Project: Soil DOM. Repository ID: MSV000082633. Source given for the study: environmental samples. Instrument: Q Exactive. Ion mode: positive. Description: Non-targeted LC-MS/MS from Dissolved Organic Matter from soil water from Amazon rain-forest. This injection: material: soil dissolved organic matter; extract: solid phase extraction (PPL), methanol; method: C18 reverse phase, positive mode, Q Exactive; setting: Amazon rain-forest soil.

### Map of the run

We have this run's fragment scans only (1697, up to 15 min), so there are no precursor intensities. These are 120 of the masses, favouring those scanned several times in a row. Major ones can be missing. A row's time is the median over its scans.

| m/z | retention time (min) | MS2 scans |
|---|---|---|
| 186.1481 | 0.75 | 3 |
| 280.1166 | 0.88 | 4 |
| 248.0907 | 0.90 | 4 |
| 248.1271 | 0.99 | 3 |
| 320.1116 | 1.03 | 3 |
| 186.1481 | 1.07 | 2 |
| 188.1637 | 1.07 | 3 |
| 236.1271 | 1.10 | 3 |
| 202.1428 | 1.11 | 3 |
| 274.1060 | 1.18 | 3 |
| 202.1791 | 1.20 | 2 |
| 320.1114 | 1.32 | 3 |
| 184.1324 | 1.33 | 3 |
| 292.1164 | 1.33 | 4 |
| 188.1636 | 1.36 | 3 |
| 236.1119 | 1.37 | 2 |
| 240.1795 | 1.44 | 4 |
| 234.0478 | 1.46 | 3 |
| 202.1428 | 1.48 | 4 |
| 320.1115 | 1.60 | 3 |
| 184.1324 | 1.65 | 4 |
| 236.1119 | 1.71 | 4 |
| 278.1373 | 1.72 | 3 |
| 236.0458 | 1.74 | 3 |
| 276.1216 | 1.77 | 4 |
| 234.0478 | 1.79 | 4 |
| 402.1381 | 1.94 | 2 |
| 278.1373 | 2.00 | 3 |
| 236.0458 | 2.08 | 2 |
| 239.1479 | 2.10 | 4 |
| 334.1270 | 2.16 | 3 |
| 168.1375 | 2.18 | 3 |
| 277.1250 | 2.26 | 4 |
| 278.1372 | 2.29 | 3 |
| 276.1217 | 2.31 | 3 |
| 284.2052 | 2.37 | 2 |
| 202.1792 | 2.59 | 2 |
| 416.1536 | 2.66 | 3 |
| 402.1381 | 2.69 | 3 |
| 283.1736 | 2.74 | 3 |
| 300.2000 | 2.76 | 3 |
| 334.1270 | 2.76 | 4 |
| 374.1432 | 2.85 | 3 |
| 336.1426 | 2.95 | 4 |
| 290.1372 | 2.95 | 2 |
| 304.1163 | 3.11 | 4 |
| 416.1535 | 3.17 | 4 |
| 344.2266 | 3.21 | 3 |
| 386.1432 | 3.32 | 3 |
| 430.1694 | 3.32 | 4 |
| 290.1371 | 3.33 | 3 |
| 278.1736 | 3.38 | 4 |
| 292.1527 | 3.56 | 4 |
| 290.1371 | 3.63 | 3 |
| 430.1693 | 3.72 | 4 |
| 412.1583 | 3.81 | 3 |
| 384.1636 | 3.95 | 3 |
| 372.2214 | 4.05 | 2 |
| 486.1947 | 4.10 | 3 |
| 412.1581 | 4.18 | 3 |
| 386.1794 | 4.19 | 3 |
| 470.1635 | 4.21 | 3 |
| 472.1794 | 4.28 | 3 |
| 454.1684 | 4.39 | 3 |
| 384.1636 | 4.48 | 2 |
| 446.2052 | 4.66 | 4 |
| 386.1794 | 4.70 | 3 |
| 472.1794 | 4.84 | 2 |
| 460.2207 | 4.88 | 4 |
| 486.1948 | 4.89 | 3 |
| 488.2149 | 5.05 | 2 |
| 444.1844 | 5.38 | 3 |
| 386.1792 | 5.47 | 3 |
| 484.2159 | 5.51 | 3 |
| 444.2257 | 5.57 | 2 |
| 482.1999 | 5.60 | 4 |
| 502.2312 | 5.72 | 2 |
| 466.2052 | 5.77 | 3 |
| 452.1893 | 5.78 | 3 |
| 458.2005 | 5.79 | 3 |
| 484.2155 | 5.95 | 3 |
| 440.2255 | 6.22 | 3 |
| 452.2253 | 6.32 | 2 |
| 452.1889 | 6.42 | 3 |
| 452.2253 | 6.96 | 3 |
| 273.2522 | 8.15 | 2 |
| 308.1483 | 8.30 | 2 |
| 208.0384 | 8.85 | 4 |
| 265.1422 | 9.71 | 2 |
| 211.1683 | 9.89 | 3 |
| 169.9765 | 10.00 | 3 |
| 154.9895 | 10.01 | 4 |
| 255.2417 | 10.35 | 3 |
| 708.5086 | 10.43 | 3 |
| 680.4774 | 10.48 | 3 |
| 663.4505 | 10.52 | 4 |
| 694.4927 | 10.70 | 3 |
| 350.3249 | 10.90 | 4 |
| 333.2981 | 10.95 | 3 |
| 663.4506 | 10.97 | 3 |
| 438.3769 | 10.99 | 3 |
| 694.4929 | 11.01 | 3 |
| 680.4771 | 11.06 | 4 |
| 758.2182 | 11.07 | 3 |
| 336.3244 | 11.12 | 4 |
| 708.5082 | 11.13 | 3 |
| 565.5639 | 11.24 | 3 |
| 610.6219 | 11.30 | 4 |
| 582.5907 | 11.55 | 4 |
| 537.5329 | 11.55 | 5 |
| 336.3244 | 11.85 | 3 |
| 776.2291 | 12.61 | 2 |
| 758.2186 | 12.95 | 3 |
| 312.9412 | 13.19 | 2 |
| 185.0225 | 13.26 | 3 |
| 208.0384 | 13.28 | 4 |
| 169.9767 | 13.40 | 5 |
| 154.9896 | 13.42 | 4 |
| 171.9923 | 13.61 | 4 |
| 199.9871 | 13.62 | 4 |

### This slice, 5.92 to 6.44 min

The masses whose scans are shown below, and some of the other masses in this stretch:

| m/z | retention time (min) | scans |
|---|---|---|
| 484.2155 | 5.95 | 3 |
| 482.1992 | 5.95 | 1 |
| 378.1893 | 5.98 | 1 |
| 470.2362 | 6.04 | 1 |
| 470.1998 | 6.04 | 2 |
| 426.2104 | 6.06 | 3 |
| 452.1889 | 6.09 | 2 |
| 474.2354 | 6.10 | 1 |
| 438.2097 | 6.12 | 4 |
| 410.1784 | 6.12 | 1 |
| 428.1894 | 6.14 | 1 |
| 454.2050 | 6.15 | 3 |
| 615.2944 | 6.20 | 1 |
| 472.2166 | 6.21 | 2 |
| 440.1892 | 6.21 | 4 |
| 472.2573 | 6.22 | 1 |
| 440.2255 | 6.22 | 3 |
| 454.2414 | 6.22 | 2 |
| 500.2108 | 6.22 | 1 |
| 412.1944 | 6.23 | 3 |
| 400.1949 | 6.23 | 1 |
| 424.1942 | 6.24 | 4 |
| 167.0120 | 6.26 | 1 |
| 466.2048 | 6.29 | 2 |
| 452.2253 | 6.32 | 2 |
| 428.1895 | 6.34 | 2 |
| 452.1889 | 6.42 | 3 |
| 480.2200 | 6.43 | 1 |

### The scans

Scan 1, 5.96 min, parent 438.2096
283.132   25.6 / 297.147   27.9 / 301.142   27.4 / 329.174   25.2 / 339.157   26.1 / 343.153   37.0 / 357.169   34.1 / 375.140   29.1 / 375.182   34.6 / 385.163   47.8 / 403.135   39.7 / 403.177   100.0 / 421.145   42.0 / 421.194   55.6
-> C22H32NO8+; most likely C22H28O8 as [M+NH4]+. No structure assigned.
Fragment ions: 385.163 C22H25O6+ loss of 2 H2O + NH3; 357.169 C21H25O5+; 343.153 C20H23O5+; 339.157 C21H23O4+; 329.174 C20H25O4+ loss of C2H7NO4; 301.142 C18H21O4+ loss of C4H11NO4; 297.147 C19H21O3+

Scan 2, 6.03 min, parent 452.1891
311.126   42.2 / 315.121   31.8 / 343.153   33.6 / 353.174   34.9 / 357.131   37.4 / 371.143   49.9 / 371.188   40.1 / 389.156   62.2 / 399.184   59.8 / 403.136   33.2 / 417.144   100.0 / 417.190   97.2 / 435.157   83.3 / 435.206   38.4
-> C22H30NO9+; most likely C22H26O9 as [M+NH4]+. No structure assigned.
Fragment ions: 357.131 C20H21O6+; 343.153 C20H23O5+ loss of C2H7NO4; 315.121 C18H19O5+ loss of C4H11NO4; 311.126 C19H19O4+

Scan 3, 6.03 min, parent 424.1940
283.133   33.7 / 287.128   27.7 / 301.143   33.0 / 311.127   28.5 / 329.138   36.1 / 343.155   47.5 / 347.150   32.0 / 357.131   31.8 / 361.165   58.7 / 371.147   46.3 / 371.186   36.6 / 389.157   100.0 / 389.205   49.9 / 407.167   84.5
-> Tentative composition C21H30NO8+. Another ion of the same compound would help confirm this.

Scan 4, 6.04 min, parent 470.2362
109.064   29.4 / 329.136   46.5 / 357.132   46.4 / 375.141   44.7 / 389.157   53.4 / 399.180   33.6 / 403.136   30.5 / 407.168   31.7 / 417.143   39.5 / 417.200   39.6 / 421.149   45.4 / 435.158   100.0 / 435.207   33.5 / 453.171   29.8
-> C23H36NO9+; most likely C23H32O9 as [M+NH4]+. No structure assigned.

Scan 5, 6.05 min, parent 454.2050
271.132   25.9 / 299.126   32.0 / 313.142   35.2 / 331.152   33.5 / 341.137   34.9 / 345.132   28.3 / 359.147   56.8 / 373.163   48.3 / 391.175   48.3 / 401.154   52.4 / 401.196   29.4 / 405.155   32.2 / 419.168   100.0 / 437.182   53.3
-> C22H32NO9+; most likely C22H28O9 as [M+NH4]+. No structure assigned.
Fragment ions: 419.168 C22H27O8+ loss of H2O + NH3; 373.163 C21H25O6+; 359.147 C20H23O6+; 345.132 C19H21O6+; 341.137 C20H21O5+; 331.152 C19H23O5+ loss of C3H9NO4; 313.142 C19H21O4+; 271.132 C17H19O3+ loss of C5H13NO6

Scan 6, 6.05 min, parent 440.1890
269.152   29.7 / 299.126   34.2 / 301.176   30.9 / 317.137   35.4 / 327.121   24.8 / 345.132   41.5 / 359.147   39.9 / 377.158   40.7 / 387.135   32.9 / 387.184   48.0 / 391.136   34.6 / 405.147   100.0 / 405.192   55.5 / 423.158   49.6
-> C21H30NO9+; most likely C21H26O9 as [M+NH4]+. No structure assigned.
Fragment ions: 391.136 C20H23O8+; 377.158 C20H25O7+ loss of CH5NO2; 359.147 C20H23O6+; 345.132 C19H21O6+; 327.121 C19H19O5+; 317.137 C18H21O5+ loss of C3H9NO4; 299.126 C18H19O4+; 269.152 C18H21O2+ loss of C3H9NO7

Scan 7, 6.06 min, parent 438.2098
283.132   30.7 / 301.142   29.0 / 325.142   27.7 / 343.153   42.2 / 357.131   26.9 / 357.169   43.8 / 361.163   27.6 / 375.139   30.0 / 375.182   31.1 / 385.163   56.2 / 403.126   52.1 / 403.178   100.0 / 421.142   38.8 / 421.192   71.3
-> C22H32NO8+; most likely C22H28O8 as [M+NH4]+. No structure assigned.
Fragment ions: 385.163 C22H25O6+ loss of 2 H2O + NH3; 361.163 C20H25O6+ loss of C2H7NO2; 357.169 C21H25O5+; 343.153 C20H23O5+; 325.142 C20H21O4+; 301.142 C18H21O4+ loss of C4H11NO4

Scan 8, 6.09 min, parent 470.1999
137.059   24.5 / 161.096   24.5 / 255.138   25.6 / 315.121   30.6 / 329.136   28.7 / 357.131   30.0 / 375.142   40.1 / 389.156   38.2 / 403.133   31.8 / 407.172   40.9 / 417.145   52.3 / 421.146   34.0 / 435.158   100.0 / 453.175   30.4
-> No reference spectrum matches. Formula: undetermined. By mass alone: 137.059 C8H9O2+.

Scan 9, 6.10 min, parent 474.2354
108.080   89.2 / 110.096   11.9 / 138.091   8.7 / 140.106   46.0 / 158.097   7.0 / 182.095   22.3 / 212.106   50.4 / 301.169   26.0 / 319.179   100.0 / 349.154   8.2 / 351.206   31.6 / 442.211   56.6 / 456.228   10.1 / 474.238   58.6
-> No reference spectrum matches. Formula: undetermined. By mass alone: 140.106 C8H14NO+, 138.091 C8H12NO+, 110.096 C7H12N+, 108.080 C7H10N+.

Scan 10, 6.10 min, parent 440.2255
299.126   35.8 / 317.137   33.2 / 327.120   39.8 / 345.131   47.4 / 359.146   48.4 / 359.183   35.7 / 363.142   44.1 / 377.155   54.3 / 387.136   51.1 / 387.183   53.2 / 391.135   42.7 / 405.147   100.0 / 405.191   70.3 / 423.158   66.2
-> Ion formula C22H34NO8+; adduct and structure open. This scan alone may not settle the call.

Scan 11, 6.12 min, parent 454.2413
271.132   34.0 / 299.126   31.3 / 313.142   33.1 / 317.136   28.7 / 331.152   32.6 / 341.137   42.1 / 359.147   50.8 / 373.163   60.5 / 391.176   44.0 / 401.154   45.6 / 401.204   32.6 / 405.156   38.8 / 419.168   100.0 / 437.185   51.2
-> Tentative composition C23H36NO8+.

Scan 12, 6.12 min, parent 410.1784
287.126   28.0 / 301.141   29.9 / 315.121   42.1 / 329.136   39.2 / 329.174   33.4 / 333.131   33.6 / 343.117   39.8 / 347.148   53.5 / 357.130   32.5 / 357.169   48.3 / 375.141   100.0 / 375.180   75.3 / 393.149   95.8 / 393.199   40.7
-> C20H28NO8+; most likely C20H24O8 as [M+NH4]+. No structure assigned.
Fragment ions: 375.141 C20H23O7+ loss of H2O + NH3; 347.148 C19H23O6+ loss of CH5NO2; 343.117 C19H19O6+; 333.131 C18H21O6+ loss of C2H7NO2; 329.136 C19H21O5+; 315.121 C18H19O5+; 287.126 C17H19O4+ loss of C3H9NO4

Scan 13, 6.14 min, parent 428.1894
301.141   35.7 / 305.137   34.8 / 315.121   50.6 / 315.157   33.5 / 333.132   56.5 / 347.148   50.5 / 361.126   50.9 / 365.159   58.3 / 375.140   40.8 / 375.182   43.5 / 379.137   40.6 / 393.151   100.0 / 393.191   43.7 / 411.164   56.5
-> C20H30NO9+; most likely C20H26O9 as [M+NH4]+. No structure assigned.
Fragment ions: 411.164 C20H27O9+ loss of NH3; 379.137 C19H23O8+; 365.159 C19H25O7+ loss of CH5NO2; 361.126 C19H21O7+; 347.148 C19H23O6+; 333.132 C18H21O6+; 315.157 C19H23O4+; 315.121 C18H19O5+; 305.137 C17H21O5+ loss of C3H9NO4; 301.141 C18H21O4+

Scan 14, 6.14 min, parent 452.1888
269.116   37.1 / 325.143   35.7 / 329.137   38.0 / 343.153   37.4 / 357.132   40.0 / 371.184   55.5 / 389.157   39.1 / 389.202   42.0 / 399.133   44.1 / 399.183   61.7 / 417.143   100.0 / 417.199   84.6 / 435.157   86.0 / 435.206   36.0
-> C22H30NO9+; most likely C22H26O9 as [M+NH4]+. No structure assigned. This scan alone may not settle the call.
Fragment ions: 389.157 C21H25O7+ loss of CH5NO2; 357.132 C20H21O6+; 343.153 C20H23O5+ loss of C2H7NO4; 329.137 C19H21O5+ loss of C3H9NO4; 325.143 C20H21O4+; 269.116 C17H17O3+ loss of C5H13NO6

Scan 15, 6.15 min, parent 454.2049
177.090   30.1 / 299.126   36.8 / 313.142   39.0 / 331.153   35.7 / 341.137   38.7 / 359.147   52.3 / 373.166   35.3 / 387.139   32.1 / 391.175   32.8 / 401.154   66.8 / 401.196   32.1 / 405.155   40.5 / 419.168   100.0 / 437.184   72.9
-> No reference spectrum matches. Formula: undetermined. Neutral losses: H2O + NH3 to 419.168.

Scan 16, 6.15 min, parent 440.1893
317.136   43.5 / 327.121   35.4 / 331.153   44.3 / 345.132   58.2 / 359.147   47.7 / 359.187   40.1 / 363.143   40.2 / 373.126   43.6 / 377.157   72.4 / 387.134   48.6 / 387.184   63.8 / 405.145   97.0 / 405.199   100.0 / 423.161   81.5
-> C21H30NO9+; most likely C21H26O9 as [M+NH4]+. No structure assigned.
Fragment ions: 377.157 C20H25O7+ loss of CH5NO2; 373.126 C20H21O7+; 359.147 C20H23O6+; 345.132 C19H21O6+; 331.153 C19H23O5+ loss of C2H7NO4; 327.121 C19H19O5+; 317.136 C18H21O5+ loss of C3H9NO4

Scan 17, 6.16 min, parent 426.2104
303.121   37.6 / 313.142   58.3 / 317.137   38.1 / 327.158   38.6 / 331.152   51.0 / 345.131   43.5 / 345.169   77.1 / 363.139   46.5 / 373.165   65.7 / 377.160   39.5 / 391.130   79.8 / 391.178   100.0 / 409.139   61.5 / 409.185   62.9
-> C21H32NO8+; most likely C21H28O8 as [M+NH4]+. No structure assigned.
Fragment ions: 409.185 C21H29O8+ loss of NH3; 345.169 C20H25O5+; 345.131 C19H21O6+; 331.152 C19H23O5+; 327.158 C20H23O4+; 317.137 C18H21O5+; 313.142 C19H21O4+

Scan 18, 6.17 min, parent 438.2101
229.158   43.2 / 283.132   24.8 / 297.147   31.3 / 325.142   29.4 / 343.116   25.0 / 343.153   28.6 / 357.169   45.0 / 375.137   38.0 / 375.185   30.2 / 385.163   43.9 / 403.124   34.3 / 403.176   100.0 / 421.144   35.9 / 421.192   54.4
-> C22H32NO8+; most likely C22H28O8 as [M+NH4]+. No structure assigned.
Fragment ions: 385.163 C22H25O6+ loss of 2 H2O + NH3; 357.169 C21H25O5+; 343.153 C20H23O5+; 343.116 C19H19O6+; 325.142 C20H21O4+; 297.147 C19H21O3+; 229.158 C16H21O+

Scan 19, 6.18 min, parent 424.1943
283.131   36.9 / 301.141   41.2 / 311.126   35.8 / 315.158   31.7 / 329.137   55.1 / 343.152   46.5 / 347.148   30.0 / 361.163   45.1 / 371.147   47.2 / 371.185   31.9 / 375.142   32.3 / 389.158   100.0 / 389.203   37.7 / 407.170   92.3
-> C21H30NO8+; most likely C21H26O8 as [M+NH4]+. No structure assigned.
Fragment ions: 407.170 C21H27O8+ loss of NH3; 389.158 C21H25O7+ loss of H2O + NH3; 375.142 C20H23O7+; 371.147 C21H23O6+ loss of 2 H2O + NH3; 361.163 C20H25O6+ loss of CH5NO2; 347.148 C19H23O6+ loss of C2H7NO2; 343.152 C20H23O5+; 329.137 C19H21O5+; 315.158 C19H23O4+ loss of C2H7NO4; 311.126 C19H19O4+; 301.141 C18H21O4+ loss of C3H9NO4; 283.131 C18H19O3+

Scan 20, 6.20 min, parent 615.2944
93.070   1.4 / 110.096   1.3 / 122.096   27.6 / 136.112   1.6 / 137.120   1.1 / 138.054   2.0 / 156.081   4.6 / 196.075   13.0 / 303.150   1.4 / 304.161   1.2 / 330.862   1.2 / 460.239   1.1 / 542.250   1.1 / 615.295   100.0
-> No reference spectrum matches. Formula: undetermined. By mass alone: 156.081 C11H10N+, 138.054 C7H8NO2+, 136.112 C9H14N+, 122.096 C8H12N+, 93.070 C7H9+.

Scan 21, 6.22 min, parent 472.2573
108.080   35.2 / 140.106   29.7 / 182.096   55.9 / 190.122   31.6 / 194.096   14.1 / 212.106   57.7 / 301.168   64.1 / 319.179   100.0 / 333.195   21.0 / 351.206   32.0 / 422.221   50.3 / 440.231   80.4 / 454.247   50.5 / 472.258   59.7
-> C29H34N3O3+; most likely C29H33N3O3 as [M+H]+. No structure assigned.
Fragment ions: 472.258 C29H34N3O3+ (precursor); 454.247 C29H32N3O2+ loss of H2O; 440.231 C28H30N3O2+ loss of CH4O; 422.221 C28H28N3O+; 351.206 C22H27N2O2+ loss of C7H7NO; 333.195 C22H25N2O+ loss of C7H9NO2; 319.179 C21H23N2O+ loss of C8H11NO2; 301.168 C21H21N2+ loss of C8H13NO3; 212.106 C14H14NO+; 194.096 C14H12N+; 190.122 C12H16NO+; 182.096 C13H12N+; 140.106 C8H14NO+; 108.080 C7H10N+

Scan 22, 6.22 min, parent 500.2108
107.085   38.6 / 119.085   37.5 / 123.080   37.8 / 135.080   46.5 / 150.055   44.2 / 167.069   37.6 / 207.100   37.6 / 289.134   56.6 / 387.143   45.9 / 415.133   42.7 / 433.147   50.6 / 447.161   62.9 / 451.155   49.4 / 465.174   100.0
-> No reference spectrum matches. Formula: undetermined. Neutral losses: H2O + NH3 to 465.174. By mass alone: 135.080 C9H11O+, 123.080 C8H11O+, 119.085 C9H11+, 107.085 C8H11+.

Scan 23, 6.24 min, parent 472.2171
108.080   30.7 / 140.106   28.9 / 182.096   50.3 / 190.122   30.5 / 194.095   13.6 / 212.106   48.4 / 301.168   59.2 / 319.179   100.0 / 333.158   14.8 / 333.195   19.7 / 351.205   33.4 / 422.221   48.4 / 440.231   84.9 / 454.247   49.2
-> Tentative composition C22H34NO10+. This scan alone may not settle the call.

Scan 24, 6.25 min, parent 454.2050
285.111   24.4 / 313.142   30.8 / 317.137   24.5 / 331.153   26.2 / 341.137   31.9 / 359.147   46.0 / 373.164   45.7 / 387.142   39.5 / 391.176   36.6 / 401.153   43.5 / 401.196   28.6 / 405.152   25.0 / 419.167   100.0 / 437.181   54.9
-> C22H32NO9+; most likely C22H28O9 as [M+NH4]+. No structure assigned. This scan alone may not settle the call.
Fragment ions: 419.167 C22H27O8+ loss of H2O + NH3; 405.152 C21H25O8+; 387.142 C21H23O7+; 373.164 C21H25O6+; 359.147 C20H23O6+; 341.137 C20H21O5+; 331.153 C19H23O5+ loss of C3H9NO4; 317.137 C18H21O5+ loss of C4H11NO4; 313.142 C19H21O4+

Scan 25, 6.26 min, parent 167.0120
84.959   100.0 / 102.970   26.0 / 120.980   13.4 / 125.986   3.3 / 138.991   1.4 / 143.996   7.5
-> Reads as inorganic or metal-containing ion.

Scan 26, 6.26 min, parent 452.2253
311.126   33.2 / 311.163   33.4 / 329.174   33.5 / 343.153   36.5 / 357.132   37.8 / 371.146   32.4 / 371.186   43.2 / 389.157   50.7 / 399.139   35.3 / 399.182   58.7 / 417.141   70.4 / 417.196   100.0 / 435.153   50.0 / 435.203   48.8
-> C23H34NO8+; most likely C23H30O8 as [M+NH4]+. No structure assigned. This scan alone may not settle the call.
Fragment ions: 389.157 C21H25O7+; 371.146 C21H23O6+; 357.132 C20H21O6+; 343.153 C20H23O5+; 329.174 C20H25O4+ loss of C3H9NO4; 311.163 C20H23O3+

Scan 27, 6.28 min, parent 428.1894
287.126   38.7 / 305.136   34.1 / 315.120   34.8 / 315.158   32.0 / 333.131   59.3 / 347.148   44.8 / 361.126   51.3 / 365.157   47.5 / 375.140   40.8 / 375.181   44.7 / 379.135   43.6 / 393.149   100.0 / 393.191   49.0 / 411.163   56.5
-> C20H30NO9+; most likely C20H26O9 as [M+NH4]+. No structure assigned. This scan alone may not settle the call.
Fragment ions: 411.163 C20H27O9+ loss of NH3; 365.157 C19H25O7+ loss of CH5NO2; 361.126 C19H21O7+; 347.148 C19H23O6+; 333.131 C18H21O6+; 315.158 C19H23O4+; 287.126 C17H19O4+

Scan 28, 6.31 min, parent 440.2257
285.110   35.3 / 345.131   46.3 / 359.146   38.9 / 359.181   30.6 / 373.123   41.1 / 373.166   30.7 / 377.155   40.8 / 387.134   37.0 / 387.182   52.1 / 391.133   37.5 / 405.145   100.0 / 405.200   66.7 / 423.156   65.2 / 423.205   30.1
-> Ion formula C22H34NO8+; adduct and structure open.

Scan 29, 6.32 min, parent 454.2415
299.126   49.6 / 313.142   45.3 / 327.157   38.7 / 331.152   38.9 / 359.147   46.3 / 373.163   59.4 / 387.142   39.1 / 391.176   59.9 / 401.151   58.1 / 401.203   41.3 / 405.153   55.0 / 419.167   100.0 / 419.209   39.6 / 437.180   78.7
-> Ion formula C23H36NO8+; adduct and structure open. Much of the strong signal is not assigned to this ion.

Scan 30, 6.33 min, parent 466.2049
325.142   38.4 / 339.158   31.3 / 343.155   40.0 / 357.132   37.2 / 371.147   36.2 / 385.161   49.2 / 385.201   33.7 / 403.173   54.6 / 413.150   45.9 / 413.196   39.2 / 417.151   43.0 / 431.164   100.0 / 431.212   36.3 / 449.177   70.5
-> C23H32NO9+; most likely C23H28O9 as [M+NH4]+. No structure assigned.
Fragment ions: 449.177 C23H29O9+ loss of NH3; 403.173 C22H27O7+ loss of CH5NO2; 371.147 C21H23O6+; 357.132 C20H21O6+; 339.158 C21H23O4+; 325.142 C20H21O4+

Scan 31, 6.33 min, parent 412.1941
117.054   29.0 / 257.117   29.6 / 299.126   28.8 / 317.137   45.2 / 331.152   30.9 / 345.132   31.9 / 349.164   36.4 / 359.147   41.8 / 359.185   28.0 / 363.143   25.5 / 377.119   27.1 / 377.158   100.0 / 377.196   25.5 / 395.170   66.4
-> C20H30NO8+; most likely C20H26O8 as [M+NH4]+. No structure assigned.
Fragment ions: 377.158 C20H25O7+ loss of H2O + NH3; 363.143 C19H23O7+; 359.147 C20H23O6+ loss of 2 H2O + NH3; 349.164 C19H25O6+ loss of CH5NO2; 345.132 C19H21O6+; 331.152 C19H23O5+; 317.137 C18H21O5+; 299.126 C18H19O4+; 117.054 C5H9O3+

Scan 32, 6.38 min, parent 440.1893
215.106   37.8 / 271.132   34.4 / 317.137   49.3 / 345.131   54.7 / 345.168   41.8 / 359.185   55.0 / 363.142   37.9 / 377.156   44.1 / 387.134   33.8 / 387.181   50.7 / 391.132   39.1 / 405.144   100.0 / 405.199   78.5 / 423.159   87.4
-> C21H30NO9+; most likely C21H26O9 as [M+NH4]+. No structure assigned.
Fragment ions: 363.142 C19H23O7+ loss of C2H7NO2; 345.168 C20H25O5+ loss of CH5NO4; 345.131 C19H21O6+; 317.137 C18H21O5+ loss of C3H9NO4; 271.132 C17H19O3+ loss of C4H11NO6; 215.106 C14H15O2+

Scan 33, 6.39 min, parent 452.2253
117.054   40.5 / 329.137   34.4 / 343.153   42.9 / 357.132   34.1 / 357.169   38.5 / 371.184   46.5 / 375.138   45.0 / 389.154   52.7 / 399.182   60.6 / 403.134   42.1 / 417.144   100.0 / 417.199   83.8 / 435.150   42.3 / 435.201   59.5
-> Tentative composition C23H34NO8+.
Fragment ions: 371.184 C22H27O5+; 357.169 C21H25O5+; 357.132 C20H21O6+; 343.153 C20H23O5+; 117.054 C5H9O3+

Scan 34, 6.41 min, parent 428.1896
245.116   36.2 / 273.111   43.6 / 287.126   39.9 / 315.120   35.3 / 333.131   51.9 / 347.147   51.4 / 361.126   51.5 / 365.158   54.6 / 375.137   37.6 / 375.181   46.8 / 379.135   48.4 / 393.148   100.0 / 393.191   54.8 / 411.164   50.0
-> C20H30NO9+; most likely C20H26O9 as [M+NH4]+. No structure assigned.
Fragment ions: 411.164 C20H27O9+ loss of NH3; 365.158 C19H25O7+ loss of CH5NO2; 361.126 C19H21O7+; 347.147 C19H23O6+; 287.126 C17H19O4+; 245.116 C15H17O3+ loss of C5H13NO6

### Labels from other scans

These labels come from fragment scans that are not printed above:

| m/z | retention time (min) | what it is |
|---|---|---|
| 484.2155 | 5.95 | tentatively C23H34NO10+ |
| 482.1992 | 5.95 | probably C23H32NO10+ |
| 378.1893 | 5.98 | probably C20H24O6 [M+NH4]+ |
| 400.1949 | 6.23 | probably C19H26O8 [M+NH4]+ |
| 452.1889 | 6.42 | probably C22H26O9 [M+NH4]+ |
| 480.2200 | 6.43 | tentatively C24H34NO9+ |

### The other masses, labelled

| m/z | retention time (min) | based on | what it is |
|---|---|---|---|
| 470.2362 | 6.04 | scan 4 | probably C23H32O9 [M+NH4]+ |
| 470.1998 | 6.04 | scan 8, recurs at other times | unknown (perhaps background, or a peak's tail) |
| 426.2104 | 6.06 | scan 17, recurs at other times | probably C21H28O8 [M+NH4]+ (perhaps background, or a peak's tail) |
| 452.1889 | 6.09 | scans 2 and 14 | probably C22H26O9 [M+NH4]+ |
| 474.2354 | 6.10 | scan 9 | unknown |
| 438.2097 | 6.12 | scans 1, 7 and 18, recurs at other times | probably C22H28O8 [M+NH4]+ (perhaps background, or a peak's tail) |
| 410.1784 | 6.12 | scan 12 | probably C20H24O8 [M+NH4]+ |
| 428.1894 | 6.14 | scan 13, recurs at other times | probably C20H26O9 [M+NH4]+ (perhaps background, or a peak's tail) |
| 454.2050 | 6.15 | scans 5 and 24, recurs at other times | probably C22H28O9 [M+NH4]+ (perhaps background, or a peak's tail) |
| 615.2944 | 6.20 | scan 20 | unknown |
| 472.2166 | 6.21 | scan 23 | tentatively C22H34NO10+ |
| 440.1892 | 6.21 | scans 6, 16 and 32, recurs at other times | probably C21H26O9 [M+NH4]+ (perhaps background, or a peak's tail) |
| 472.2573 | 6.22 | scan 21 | probably C29H33N3O3 [M+H]+ |
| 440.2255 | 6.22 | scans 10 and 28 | probably C22H34NO8+ |
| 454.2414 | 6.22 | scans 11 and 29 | tentatively C23H36NO8+ |
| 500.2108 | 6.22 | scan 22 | unknown |
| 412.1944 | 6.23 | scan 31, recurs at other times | probably C20H26O8 [M+NH4]+ (perhaps background, or a peak's tail) |
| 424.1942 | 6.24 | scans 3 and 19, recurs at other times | probably C21H26O8 [M+NH4]+ (perhaps background, or a peak's tail) |
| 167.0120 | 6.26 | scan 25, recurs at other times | probably an inorganic or metal-containing ion (perhaps background, or a peak's tail) |
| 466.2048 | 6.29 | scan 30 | probably C23H28O9 [M+NH4]+ |
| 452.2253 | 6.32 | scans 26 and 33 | probably C23H30O8 [M+NH4]+ |
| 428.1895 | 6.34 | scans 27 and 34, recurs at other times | probably C20H26O9 [M+NH4]+ (perhaps background, or a peak's tail) |